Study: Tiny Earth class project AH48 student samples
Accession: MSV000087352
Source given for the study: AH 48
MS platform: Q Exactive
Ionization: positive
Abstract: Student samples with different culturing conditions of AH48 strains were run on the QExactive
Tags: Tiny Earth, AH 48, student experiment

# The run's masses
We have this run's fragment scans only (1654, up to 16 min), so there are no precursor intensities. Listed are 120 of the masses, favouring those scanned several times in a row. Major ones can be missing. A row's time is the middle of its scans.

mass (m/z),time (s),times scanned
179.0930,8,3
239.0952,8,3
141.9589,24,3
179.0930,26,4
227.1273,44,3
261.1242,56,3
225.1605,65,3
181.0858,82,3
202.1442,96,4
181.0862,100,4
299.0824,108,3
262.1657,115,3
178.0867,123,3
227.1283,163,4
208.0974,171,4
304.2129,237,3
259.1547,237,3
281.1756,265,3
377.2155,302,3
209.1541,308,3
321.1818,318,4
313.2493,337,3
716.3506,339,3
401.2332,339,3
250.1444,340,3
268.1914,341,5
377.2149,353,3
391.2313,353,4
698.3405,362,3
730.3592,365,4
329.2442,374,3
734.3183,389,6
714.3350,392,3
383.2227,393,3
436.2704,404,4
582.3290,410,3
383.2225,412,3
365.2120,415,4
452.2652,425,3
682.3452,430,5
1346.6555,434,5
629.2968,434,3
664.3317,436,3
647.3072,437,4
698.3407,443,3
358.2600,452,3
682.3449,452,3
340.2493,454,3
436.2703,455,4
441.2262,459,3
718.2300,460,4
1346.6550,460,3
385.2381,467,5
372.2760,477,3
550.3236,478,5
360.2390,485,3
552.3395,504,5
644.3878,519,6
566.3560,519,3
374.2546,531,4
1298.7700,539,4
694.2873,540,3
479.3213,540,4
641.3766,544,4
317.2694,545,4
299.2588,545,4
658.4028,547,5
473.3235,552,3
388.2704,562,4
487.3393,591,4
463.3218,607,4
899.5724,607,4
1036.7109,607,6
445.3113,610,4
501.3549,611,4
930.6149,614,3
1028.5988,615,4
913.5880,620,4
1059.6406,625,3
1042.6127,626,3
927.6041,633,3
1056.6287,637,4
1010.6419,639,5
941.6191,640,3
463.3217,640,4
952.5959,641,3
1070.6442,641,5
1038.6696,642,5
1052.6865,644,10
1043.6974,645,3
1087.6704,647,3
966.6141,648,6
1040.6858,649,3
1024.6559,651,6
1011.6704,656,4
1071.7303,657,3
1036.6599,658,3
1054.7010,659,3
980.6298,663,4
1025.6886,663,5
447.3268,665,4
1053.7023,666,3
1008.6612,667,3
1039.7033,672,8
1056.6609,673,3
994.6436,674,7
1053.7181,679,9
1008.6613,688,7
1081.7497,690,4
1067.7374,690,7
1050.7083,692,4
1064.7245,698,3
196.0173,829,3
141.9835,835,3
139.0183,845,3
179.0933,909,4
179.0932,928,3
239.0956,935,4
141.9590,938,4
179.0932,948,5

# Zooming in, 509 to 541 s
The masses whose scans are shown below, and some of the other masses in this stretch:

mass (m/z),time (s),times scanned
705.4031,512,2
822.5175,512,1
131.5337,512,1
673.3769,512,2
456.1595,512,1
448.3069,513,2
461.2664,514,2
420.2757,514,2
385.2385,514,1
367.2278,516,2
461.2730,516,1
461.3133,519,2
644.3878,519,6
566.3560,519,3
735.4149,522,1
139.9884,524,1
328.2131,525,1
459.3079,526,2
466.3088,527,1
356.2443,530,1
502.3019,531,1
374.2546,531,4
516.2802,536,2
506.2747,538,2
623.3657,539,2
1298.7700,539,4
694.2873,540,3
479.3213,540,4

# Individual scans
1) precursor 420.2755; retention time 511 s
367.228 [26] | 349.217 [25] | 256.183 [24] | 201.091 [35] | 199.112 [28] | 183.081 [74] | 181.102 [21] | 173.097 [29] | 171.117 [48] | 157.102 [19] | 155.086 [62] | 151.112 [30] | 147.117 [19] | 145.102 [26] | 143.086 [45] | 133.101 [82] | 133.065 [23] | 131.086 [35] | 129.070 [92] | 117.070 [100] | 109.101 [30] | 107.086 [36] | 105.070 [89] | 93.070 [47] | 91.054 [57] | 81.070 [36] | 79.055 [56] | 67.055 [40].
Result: The ion is C24H38NO5+.
Peak assignments:
367.228: C24H31O3+ loss of 2 H2O + NH3
349.217: C24H29O2+
256.183: C18H24O+•
201.091: C13H13O2+
199.112: C14H15O+
183.081: C13H11O+
181.102: C14H13+
173.097: C12H13O+
171.117: C13H15+
157.102: C12H13+
155.086: C12H11+
151.112: C10H15O+
147.117: C11H15+
145.102: C11H13+
143.086: C11H11+
133.101: C10H13+
133.065: C9H9O+
131.086: C10H11+
129.070: C10H9+
117.070: C9H9+
109.101: C8H13+
107.086: C8H11+
105.070: C8H9+
93.070: C7H9+
91.054: C7H7+
81.070: C6H9+
79.055: C6H7+
67.055: C5H7+

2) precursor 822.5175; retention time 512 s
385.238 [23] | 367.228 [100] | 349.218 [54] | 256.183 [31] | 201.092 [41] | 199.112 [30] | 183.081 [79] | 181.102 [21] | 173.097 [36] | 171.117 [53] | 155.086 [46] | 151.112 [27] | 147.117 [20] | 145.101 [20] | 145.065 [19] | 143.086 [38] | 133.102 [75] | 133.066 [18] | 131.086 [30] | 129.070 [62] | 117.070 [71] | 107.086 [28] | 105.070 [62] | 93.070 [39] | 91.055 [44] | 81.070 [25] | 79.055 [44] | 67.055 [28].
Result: Tentatively Macrolactin A, CC1CCCC=CC=CC(O)CC(O)CC=CC=CC(O)CC=CC=CC(=O)O1 or a related isomer (C24H34O5, [2M+NH4]+). This ion alone may not settle the call.
Peak assignments:
385.238: C24H33O4+
367.228: C24H31O3+
349.218: C24H29O2+
256.183: C18H24O+•
201.092: C13H13O2+
199.112: C14H15O+
183.081: C13H11O+
181.102: C14H13+
173.097: C12H13O+
171.117: C13H15+
155.086: C12H11+
151.112: C10H15O+
147.117: C11H15+
145.101: C11H13+
145.065: C10H9O+
143.086: C11H11+
133.102: C10H13+
133.066: C9H9O+
131.086: C10H11+
129.070: C10H9+
117.070: C9H9+
107.086: C8H11+
105.070: C8H9+
93.070: C7H9+
91.055: C7H7+
81.070: C6H9+
79.055: C6H7+
67.055: C5H7+

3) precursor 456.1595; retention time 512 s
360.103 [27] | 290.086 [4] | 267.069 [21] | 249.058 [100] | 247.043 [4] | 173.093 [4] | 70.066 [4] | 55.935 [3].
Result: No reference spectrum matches. Candidate ion formulas, none certain: C23H26N3O5S+, score 0.78. If right, neutral C23H25N3O5S, [M+H]+. If C23H26N3O5S+: fragments: 360.103 C17H18N3O4S+, 267.069 C13H15O4S+, 173.093 C7H13N2O3+, 70.066 C4H8N+.

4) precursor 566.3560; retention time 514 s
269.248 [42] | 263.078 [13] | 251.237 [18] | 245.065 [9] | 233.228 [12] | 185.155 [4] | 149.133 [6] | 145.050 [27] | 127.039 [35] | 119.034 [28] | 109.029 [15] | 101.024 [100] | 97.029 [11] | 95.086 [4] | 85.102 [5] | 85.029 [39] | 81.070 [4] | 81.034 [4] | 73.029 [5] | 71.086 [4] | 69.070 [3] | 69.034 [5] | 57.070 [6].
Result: Likely formula C27H48O11 ([M+NH4]+, ion C27H52NO11+).
Peak assignments:
269.248: C17H33O2+
263.078: C10H15O8+
251.237: C17H31O+
245.065: C10H13O7+
149.133: C11H17+
145.050: C6H9O4+
127.039: C6H7O3+
119.034: C4H7O4+
109.029: C6H5O2+
101.024: C4H5O3+
97.029: C5H5O2+
95.086: C7H11+
85.102: C6H13+
85.029: C4H5O2+
81.034: C5H5O+
73.029: C3H5O2+
71.086: C5H11+
69.034: C4H5O+
57.070: C4H9+

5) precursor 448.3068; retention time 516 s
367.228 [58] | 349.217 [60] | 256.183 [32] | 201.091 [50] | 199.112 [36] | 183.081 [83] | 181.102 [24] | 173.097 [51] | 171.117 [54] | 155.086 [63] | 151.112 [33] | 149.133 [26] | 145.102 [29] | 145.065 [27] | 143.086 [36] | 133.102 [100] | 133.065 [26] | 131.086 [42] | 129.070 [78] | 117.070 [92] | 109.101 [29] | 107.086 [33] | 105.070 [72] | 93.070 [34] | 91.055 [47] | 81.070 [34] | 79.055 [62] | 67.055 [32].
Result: The ion is C26H42NO5+.
Peak assignments:
367.228: C24H31O3+
349.217: C24H29O2+
256.183: C18H24O+•
201.091: C13H13O2+
199.112: C14H15O+
183.081: C13H11O+
181.102: C14H13+
173.097: C12H13O+
171.117: C13H15+
155.086: C12H11+
151.112: C10H15O+
149.133: C11H17+
145.102: C11H13+
145.065: C10H9O+
143.086: C11H11+
133.102: C10H13+
133.065: C9H9O+
131.086: C10H11+
129.070: C10H9+
117.070: C9H9+
109.101: C8H13+
107.086: C8H11+
105.070: C8H9+
93.070: C7H9+
91.055: C7H7+
81.070: C6H9+
79.055: C6H7+
67.055: C5H7+

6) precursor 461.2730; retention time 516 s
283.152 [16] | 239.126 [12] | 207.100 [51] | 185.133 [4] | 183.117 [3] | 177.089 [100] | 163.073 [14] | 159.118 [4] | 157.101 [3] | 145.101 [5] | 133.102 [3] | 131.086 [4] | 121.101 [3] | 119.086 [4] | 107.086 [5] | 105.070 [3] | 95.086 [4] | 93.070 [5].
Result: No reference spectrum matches. Formula: undetermined. By mass alone: 107.086 C8H11+, 93.070 C7H9+.

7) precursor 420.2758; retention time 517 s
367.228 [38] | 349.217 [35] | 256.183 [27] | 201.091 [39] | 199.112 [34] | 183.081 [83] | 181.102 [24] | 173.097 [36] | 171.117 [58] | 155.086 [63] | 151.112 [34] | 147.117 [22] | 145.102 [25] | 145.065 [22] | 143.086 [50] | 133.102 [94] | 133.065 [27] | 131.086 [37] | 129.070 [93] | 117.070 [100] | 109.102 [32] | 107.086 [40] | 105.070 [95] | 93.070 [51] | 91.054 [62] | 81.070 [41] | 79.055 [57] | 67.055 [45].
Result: Comes out with scan 2, and the two masses fit one molecule, C24H34O5, as [2M+NH4]+ there and [M+NH4]+ here. That would make the ion C24H38NO5+.
Peak assignments:
367.228: C24H31O3+ loss of 2 H2O + NH3
349.217: C24H29O2+
256.183: C18H24O+•
201.091: C13H13O2+
199.112: C14H15O+
183.081: C13H11O+
181.102: C14H13+
173.097: C12H13O+
171.117: C13H15+
155.086: C12H11+
151.112: C10H15O+
147.117: C11H15+
145.102: C11H13+
145.065: C10H9O+
143.086: C11H11+
133.102: C10H13+
133.065: C9H9O+
131.086: C10H11+
129.070: C10H9+
117.070: C9H9+
109.102: C8H13+
107.086: C8H11+
105.070: C8H9+
93.070: C7H9+
91.054: C7H7+
81.070: C6H9+
79.055: C6H7+
67.055: C5H7+

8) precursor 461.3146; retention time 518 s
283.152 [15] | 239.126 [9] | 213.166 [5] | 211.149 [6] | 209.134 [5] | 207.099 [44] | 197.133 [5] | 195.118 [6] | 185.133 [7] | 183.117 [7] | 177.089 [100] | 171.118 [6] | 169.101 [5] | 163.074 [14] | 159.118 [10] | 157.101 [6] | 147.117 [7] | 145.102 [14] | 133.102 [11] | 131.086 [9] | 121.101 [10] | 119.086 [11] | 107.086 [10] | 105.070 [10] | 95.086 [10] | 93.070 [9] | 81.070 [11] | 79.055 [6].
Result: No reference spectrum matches. Formula: undetermined. By mass alone: 169.101 C13H13+, 159.118 C12H15+, 157.101 C12H13+, 147.117 C11H15+, 145.102 C11H13+, 133.102 C10H13+, 131.086 C10H11+, 121.101 C9H13+, 119.086 C9H11+, 107.086 C8H11+, 105.070 C8H9+, 95.086 C7H11+, 93.070 C7H9+, 81.070 C6H9+, 79.055 C6H7+.

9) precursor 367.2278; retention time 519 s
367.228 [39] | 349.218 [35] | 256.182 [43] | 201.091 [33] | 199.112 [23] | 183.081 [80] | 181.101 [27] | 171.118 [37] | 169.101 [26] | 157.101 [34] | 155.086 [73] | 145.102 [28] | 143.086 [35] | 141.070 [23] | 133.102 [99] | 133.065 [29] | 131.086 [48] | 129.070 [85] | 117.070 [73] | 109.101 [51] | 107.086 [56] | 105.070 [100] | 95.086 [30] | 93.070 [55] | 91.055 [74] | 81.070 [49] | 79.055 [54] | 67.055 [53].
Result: The ion is C24H31O3+.
Peak assignments:
367.228: precursor
349.218: C24H29O2+ loss of H2O
256.182: C18H24O+•
201.091: C13H13O2+ loss of C11H18O
199.112: C14H15O+ loss of C10H16O2
183.081: C13H11O+ loss of C11H20O2
181.101: C14H13+ loss of C10H18O3
171.118: C13H15+ loss of C11H16O3
169.101: C13H13+ loss of C11H18O3
157.101: C12H13+
155.086: C12H11+
145.102: C11H13+
143.086: C11H11+
141.070: C11H9+
133.102: C10H13+
133.065: C9H9O+
131.086: C10H11+
129.070: C10H9+
117.070: C9H9+
109.101: C8H13+
107.086: C8H11+
105.070: C8H9+
95.086: C7H11+
93.070: C7H9+
91.055: C7H7+
81.070: C6H9+
79.055: C6H7+
67.055: C5H7+

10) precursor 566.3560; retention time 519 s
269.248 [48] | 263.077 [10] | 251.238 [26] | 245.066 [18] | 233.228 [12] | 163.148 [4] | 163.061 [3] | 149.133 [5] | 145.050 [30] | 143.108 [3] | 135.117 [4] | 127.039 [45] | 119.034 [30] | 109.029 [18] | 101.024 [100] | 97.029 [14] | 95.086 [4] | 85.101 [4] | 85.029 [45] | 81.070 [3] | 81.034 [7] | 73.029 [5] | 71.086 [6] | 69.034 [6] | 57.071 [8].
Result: Likely formula C27H48O11 ([M+NH4]+, ion C27H52NO11+).
Peak assignments:
269.248: C17H33O2+
263.077: C10H15O8+
251.238: C17H31O+
245.066: C10H13O7+
233.228: C17H29+
163.148: C12H19+
149.133: C11H17+
145.050: C6H9O4+
127.039: C6H7O3+
119.034: C4H7O4+
109.029: C6H5O2+
101.024: C4H5O3+
97.029: C5H5O2+
95.086: C7H11+
85.029: C4H5O2+
81.034: C5H5O+
73.029: C3H5O2+
71.086: C5H11+
69.034: C4H5O+
57.071: C4H9+

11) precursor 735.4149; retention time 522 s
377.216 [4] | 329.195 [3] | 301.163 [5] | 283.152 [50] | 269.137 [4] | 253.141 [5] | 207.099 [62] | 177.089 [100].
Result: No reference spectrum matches. Candidate ion formulas, none certain: C34H64NaO15+, score 0.26.

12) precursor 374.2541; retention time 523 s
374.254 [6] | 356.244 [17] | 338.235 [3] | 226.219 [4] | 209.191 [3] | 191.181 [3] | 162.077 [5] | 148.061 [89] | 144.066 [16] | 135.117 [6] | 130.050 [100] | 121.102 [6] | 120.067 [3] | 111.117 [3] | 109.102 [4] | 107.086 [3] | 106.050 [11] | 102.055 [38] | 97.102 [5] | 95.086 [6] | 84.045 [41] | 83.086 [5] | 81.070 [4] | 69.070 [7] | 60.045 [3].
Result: Likely formula C19H35NO6 ([M+H]+, ion C19H36NO6+).
Peak assignments:
374.254: precursor
356.244: C19H34NO5+ loss of H2O
162.077: C6H12NO4+
148.061: C5H10NO4+
144.066: C6H10NO3+
135.117: C10H15+
130.050: C5H8NO3+
121.102: C9H13+
106.050: C3H8NO3+
102.055: C4H8NO2+
97.102: C7H13+
95.086: C7H11+
84.045: C4H6NO+
83.086: C6H11+
81.070: C6H9+
69.070: C5H9+
Candidates for C19H35NO6 [M+H]+, with the chance of each:
3-hydroxytetradecanoyl glutamic acid, CCCCCCCCCCCC(O)CC(=O)NC(CCC(=O)O)C(=O)O (in silico) 12%
something else 88%

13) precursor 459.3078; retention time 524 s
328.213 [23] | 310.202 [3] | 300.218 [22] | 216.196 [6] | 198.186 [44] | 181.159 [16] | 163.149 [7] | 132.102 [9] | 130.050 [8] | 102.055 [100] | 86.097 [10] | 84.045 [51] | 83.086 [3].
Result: Likely formula C23H42N2O7 ([M+H]+, ion C23H43N2O7+).
Peak assignments:
328.213: C17H30NO5+ loss of C6H13NO2
300.218: C16H30NO4+ loss of C7H13NO3
216.196: C12H26NO2+
198.186: C12H24NO+
181.159: C12H21O+
163.149: C12H19+
132.102: C6H14NO2+
130.050: C5H8NO3+
102.055: C4H8NO2+
86.097: C5H12N+
84.045: C4H6NO+

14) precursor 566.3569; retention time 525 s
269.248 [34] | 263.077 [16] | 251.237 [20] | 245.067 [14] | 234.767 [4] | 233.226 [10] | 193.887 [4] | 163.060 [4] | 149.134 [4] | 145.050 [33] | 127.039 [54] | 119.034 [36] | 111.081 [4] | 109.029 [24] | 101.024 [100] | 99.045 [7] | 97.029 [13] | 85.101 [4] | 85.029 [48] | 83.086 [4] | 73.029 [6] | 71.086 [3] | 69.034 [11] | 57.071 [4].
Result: Likely formula C27H48O11 ([M+NH4]+, ion C27H52NO11+). Likely class: Saccharolipids.
Peak assignments:
269.248: C17H33O2+
263.077: C10H15O8+
251.237: C17H31O+
245.067: C10H13O7+
233.226: C17H29+
163.060: C6H11O5+
145.050: C6H9O4+
127.039: C6H7O3+
119.034: C4H7O4+
111.081: C7H11O+
109.029: C6H5O2+
101.024: C4H5O3+
99.045: C5H7O2+
97.029: C5H5O2+
85.101: C6H13+
85.029: C4H5O2+
83.086: C6H11+
73.029: C3H5O2+
69.034: C4H5O+

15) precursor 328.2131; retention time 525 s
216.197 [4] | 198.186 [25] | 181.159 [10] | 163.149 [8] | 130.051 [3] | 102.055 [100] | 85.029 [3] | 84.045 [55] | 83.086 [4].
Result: The ion is C17H30NO5+.
Peak assignments:
216.197: C12H26NO2+ loss of C5H4O3
198.186: C12H24NO+ loss of C5H6O4
181.159: C12H21O+ loss of C5H9NO4
163.149: C12H19+ loss of C5H11NO5
102.055: C4H8NO2+
84.045: C4H6NO+

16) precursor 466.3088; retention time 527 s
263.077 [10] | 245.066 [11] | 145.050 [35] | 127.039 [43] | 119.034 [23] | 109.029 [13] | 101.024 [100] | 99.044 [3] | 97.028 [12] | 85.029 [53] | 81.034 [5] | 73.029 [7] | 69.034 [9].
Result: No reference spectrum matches. Formula: undetermined. By mass alone: 145.050 C6H9O4+, 127.039 C6H7O3+, 119.034 C4H7O4+, 109.029 C6H5O2+, 101.024 C4H5O3+, 97.028 C5H5O2+, 85.029 C4H5O2+, 73.029 C3H5O2+, 69.034 C4H5O+.

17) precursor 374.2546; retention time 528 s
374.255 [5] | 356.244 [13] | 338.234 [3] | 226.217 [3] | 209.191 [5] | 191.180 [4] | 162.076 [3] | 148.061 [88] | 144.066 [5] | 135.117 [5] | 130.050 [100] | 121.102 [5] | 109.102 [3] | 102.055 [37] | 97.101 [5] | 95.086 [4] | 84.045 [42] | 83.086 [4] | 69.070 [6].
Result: Likely formula C19H35NO6 ([M+H]+, ion C19H36NO6+).
Peak assignments:
374.255: precursor
356.244: C19H34NO5+ loss of H2O
209.191: C14H25O+ loss of C5H11NO5
148.061: C5H10NO4+
144.066: C6H10NO3+
135.117: C10H15+
130.050: C5H8NO3+
121.102: C9H13+
102.055: C4H8NO2+
97.101: C7H13+
84.045: C4H6NO+
83.086: C6H11+
69.070: C5H9+
Candidates for C19H35NO6 [M+H]+, with the chance of each:
3-hydroxytetradecanoyl glutamic acid, CCCCCCCCCCCC(O)CC(=O)NC(CCC(=O)O)C(=O)O (in silico) 12%
something else 88%

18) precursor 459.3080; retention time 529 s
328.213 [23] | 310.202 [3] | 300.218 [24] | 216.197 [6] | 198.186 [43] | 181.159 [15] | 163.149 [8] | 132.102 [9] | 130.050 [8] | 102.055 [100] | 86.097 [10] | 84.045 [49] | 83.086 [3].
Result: Likely formula C23H42N2O7 ([M+H]+, ion C23H43N2O7+).
Peak assignments:
328.213: C17H30NO5+ loss of C6H13NO2
300.218: C16H30NO4+ loss of C7H13NO3
216.197: C12H26NO2+
198.186: C12H24NO+
181.159: C12H21O+
163.149: C12H19+
132.102: C6H14NO2+
130.050: C5H8NO3+
102.055: C4H8NO2+
86.097: C5H12N+
84.045: C4H6NO+

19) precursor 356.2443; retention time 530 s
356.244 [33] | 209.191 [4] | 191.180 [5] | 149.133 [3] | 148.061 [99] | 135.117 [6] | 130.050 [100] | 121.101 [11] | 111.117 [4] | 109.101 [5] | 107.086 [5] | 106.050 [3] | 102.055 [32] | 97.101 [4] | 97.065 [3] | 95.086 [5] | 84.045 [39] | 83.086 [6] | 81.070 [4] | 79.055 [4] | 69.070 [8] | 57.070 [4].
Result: Appears at about the same time as scan 12, and together they fit one molecule, C19H35NO6, as [M+H]+ there and [M+H-H2O]+ here. From this scan alone: A weak lead: FA 14:1 amide of glutamic acid, C19H33NO5, [M+H]+.
Peak assignments:
356.244: precursor
191.180: C14H23+ loss of C5H11NO5
148.061: C5H10NO4+
135.117: C10H15+
130.050: C5H8NO3+
121.101: C9H13+
109.101: C8H13+
107.086: C8H11+
102.055: C4H8NO2+
97.101: C7H13+
95.086: C7H11+
84.045: C4H6NO+
83.086: C6H11+
81.070: C6H9+
69.070: C5H9+

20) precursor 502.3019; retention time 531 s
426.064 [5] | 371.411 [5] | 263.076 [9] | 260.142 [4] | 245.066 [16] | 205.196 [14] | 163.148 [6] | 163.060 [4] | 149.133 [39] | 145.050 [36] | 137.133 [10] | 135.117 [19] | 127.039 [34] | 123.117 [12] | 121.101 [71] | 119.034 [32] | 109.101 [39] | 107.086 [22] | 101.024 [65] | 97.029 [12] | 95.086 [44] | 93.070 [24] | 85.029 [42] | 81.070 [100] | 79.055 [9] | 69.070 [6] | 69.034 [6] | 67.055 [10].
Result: Likely formula C25H40O9 ([M+NH4]+, ion C25H44NO9+).
Peak assignments:
263.076: C10H15O8+
245.066: C10H13O7+
205.196: C15H25+
163.148: C12H19+
163.060: C6H11O5+
149.133: C11H17+
145.050: C6H9O4+
137.133: C10H17+
135.117: C10H15+
127.039: C6H7O3+
123.117: C9H15+
121.101: C9H13+
119.034: C4H7O4+
109.101: C8H13+
107.086: C8H11+
101.024: C4H5O3+
97.029: C5H5O2+
95.086: C7H11+
93.070: C7H9+
85.029: C4H5O2+
81.070: C6H9+
79.055: C6H7+
69.070: C5H9+
69.034: C4H5O+
67.055: C5H7+

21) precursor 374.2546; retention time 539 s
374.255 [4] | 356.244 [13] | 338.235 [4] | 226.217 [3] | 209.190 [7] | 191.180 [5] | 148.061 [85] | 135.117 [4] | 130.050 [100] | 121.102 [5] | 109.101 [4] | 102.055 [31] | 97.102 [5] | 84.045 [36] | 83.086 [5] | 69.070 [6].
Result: Likely formula C19H35NO6 ([M+H]+, ion C19H36NO6+). Likely class: Carboxylic acids and derivatives.
Peak assignments:
374.255: precursor
356.244: C19H34NO5+ loss of H2O
209.190: C14H25O+ loss of C5H11NO5
191.180: C14H23+ loss of C5H13NO6
148.061: C5H10NO4+
135.117: C10H15+
130.050: C5H8NO3+
121.102: C9H13+
102.055: C4H8NO2+
97.102: C7H13+
84.045: C4H6NO+
83.086: C6H11+
69.070: C5H9+
Candidates for C19H35NO6 [M+H]+, with the chance of each:
3-hydroxytetradecanoyl glutamic acid, CCCCCCCCCCCC(O)CC(=O)NC(CCC(=O)O)C(=O)O (in silico) 12%
something else 88%

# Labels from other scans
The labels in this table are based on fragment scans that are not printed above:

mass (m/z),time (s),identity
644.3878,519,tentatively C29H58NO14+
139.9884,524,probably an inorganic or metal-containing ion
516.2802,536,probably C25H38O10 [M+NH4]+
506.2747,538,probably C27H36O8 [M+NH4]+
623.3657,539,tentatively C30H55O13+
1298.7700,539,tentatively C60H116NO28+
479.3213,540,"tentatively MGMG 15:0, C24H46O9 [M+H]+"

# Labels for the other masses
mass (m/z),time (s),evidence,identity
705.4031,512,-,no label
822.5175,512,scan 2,"tentatively Macrolactin A or an isomer, C24H34O5 [2M+NH4]+"
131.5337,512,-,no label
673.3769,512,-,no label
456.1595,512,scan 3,no label
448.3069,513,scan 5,C26H42NO5+
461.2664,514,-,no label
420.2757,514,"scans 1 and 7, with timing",probably [M+NH4]+ of the molecule that gives 822.5175 (tentatively Macrolactin A or an isomer)
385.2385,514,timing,probably [M+H-H2O]+ of the molecule that gives 822.5175 (tentatively Macrolactin A or an isomer)
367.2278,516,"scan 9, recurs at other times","C24H31O3+ (perhaps background, or a peak's tail)"
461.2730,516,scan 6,no label
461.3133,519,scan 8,no label
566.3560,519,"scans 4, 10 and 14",probably C27H48O11 [M+NH4]+
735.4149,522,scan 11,no label
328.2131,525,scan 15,C17H30NO5+
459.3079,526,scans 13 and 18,probably C23H42N2O7 [M+H]+
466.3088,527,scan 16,no label
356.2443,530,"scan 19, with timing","tentatively FA 14:1 amide of glutamic acid, C19H33NO5 [M+H]+, though it may just be [M+H-H2O]+ of the molecule that gives 374.2546 (C19H35NO6)"
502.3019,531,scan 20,probably C25H40O9 [M+NH4]+
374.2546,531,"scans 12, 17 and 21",probably C19H35NO6 [M+H]+
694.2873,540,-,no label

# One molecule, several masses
- At 512 s, 3 masses probably come from one molecule, tentatively Macrolactin A or an isomer (C24H34O5): 822.5175 [2M+NH4]+, 420.2757 [M+NH4]+ and 385.2385 [M+H-H2O]+.